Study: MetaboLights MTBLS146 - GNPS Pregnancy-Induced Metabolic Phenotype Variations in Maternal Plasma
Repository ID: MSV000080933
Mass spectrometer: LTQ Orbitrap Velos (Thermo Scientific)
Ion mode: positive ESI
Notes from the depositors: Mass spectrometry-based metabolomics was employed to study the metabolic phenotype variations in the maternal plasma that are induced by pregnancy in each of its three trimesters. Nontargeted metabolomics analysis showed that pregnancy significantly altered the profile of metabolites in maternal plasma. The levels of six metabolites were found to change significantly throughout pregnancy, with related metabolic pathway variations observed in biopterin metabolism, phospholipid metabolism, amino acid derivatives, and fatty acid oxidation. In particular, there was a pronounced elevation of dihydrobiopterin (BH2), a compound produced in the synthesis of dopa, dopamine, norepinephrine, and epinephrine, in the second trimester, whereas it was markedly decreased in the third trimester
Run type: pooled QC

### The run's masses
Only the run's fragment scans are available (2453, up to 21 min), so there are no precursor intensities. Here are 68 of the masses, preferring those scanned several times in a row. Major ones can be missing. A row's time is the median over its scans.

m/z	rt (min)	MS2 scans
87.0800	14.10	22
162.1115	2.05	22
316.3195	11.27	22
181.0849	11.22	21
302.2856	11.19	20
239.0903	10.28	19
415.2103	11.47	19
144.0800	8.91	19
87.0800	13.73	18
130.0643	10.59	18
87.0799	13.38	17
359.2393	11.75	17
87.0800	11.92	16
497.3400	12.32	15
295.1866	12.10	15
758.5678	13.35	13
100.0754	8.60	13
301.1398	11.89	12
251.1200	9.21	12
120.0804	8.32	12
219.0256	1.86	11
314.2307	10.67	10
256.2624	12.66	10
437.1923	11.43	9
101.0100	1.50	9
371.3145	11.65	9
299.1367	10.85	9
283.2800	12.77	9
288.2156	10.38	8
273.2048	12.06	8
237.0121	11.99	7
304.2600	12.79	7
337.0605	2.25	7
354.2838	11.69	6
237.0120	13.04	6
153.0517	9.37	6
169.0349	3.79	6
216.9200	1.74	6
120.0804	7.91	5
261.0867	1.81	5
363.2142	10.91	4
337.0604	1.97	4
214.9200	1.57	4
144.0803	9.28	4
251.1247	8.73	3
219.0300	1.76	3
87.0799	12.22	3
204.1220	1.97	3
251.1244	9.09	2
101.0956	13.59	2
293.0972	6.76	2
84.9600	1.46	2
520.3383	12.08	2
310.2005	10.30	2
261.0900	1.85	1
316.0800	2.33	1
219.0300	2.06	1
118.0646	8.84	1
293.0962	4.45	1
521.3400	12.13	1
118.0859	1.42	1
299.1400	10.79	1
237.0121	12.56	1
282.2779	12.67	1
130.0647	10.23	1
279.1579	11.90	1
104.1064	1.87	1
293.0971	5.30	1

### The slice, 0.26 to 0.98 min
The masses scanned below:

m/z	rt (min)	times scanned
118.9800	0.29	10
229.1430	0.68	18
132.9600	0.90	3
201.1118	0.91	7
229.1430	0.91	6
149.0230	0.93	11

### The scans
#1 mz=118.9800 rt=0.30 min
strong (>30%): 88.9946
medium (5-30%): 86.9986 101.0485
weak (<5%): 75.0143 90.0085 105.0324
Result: Reads as inorganic or metal-containing ion. This scan alone may not settle the call.

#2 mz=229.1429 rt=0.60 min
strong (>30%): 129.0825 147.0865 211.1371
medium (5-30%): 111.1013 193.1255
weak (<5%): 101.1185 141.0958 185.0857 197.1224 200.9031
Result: Best ion formula, uncertain: C12H21O4+. This scan alone may not settle the call. Some main peaks are unassigned, so the spectrum may be mixed.

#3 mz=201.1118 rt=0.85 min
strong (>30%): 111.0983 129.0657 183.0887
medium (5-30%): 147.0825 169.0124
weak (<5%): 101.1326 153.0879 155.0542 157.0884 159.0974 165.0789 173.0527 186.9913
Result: Best ion formula, uncertain: C10H17O4+. This scan alone may not settle the call. Some main peaks are unassigned, so the spectrum may be mixed.

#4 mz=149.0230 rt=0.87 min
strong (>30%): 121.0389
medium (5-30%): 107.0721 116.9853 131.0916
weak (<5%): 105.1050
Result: Best ion formula, uncertain: C8H5O3+. Some main peaks are unassigned, so the spectrum may be mixed.

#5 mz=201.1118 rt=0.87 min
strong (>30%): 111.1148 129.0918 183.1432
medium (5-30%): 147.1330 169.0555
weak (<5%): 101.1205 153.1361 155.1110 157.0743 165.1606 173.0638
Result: Best ion formula, uncertain: C10H17O4+. This scan alone may not settle the call. Some main peaks are unassigned, so the spectrum may be mixed.

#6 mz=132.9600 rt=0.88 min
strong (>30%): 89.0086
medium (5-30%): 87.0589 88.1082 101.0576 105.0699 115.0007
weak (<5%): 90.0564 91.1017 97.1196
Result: Reads as inorganic or metal-containing ion. This scan alone may not settle the call.

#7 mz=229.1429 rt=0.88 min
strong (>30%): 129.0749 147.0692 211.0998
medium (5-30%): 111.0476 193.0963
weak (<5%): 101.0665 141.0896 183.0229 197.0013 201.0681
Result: Best ion formula, uncertain: C12H21O4+. This scan alone may not settle the call. Some main peaks are unassigned, so the spectrum may be mixed.

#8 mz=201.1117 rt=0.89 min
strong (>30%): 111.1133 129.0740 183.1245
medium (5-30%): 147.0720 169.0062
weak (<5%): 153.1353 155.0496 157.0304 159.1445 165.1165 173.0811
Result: Best ion formula, uncertain: C10H17O4+. This scan alone may not settle the call. Some main peaks are unassigned, so the spectrum may be mixed.

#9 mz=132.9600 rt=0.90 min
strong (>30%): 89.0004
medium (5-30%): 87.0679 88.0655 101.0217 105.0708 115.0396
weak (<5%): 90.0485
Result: Reads as inorganic or metal-containing ion. This scan alone may not settle the call.

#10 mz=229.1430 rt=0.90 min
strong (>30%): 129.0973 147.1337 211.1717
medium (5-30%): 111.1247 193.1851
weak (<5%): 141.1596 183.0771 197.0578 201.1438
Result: Best ion formula, uncertain: C12H21O4+. This scan alone may not settle the call. Some main peaks are unassigned, so the spectrum may be mixed.

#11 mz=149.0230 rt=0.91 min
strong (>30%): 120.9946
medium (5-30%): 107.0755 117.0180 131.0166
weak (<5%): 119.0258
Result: Best ion formula, uncertain: C8H5O3+. This scan alone may not settle the call. Some main peaks are unassigned, so the spectrum may be mixed.

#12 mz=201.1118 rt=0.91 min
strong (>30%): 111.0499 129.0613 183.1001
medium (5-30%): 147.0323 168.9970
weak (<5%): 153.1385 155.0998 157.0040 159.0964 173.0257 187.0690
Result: Best ion formula, uncertain: C10H17O4+. This scan alone may not settle the call. Some main peaks are unassigned, so the spectrum may be mixed.

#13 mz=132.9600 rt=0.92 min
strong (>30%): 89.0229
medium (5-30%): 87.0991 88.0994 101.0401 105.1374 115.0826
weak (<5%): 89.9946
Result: Reads as inorganic or metal-containing ion. This scan alone may not settle the call.

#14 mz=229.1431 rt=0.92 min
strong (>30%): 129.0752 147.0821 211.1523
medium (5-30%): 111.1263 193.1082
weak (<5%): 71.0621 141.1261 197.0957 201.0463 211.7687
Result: Best ion formula, uncertain: C12H21O4+. This scan alone may not settle the call. Some main peaks are unassigned, so the spectrum may be mixed.

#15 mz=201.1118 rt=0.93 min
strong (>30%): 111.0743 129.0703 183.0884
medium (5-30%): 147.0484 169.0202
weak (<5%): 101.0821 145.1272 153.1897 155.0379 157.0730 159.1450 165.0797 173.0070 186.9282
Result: Best ion formula, uncertain: C10H17O4+. This scan alone may not settle the call. Some main peaks are unassigned, so the spectrum may be mixed.

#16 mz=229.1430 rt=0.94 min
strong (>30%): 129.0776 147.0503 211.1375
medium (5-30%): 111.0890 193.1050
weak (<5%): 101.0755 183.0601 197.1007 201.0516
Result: Best ion formula, uncertain: C12H21O4+. This scan alone may not settle the call. Some main peaks are unassigned, so the spectrum may be mixed.

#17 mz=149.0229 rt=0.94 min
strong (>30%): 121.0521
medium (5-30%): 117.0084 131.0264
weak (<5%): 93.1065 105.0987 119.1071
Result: Best ion formula, uncertain: C8H5O3+. This scan alone may not settle the call. Some main peaks are unassigned, so the spectrum may be mixed.

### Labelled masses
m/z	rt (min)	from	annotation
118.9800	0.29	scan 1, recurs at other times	probably an inorganic or metal-containing ion (perhaps background, or a peak's tail)
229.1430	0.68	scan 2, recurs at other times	tentatively C12H21O4+ (the spectrum may be mixed) (perhaps background, or a peak's tail)
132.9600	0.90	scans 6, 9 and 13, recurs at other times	probably an inorganic or metal-containing ion (perhaps background, or a peak's tail)
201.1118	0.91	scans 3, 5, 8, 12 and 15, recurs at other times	tentatively C10H17O4+ (the spectrum may be mixed) (perhaps background, or a peak's tail)
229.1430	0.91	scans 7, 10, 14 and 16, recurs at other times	tentatively C12H21O4+ (the spectrum may be mixed) (perhaps background, or a peak's tail)
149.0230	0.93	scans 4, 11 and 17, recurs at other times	tentatively C8H5O3+ (the spectrum may be mixed) (perhaps background, or a peak's tail)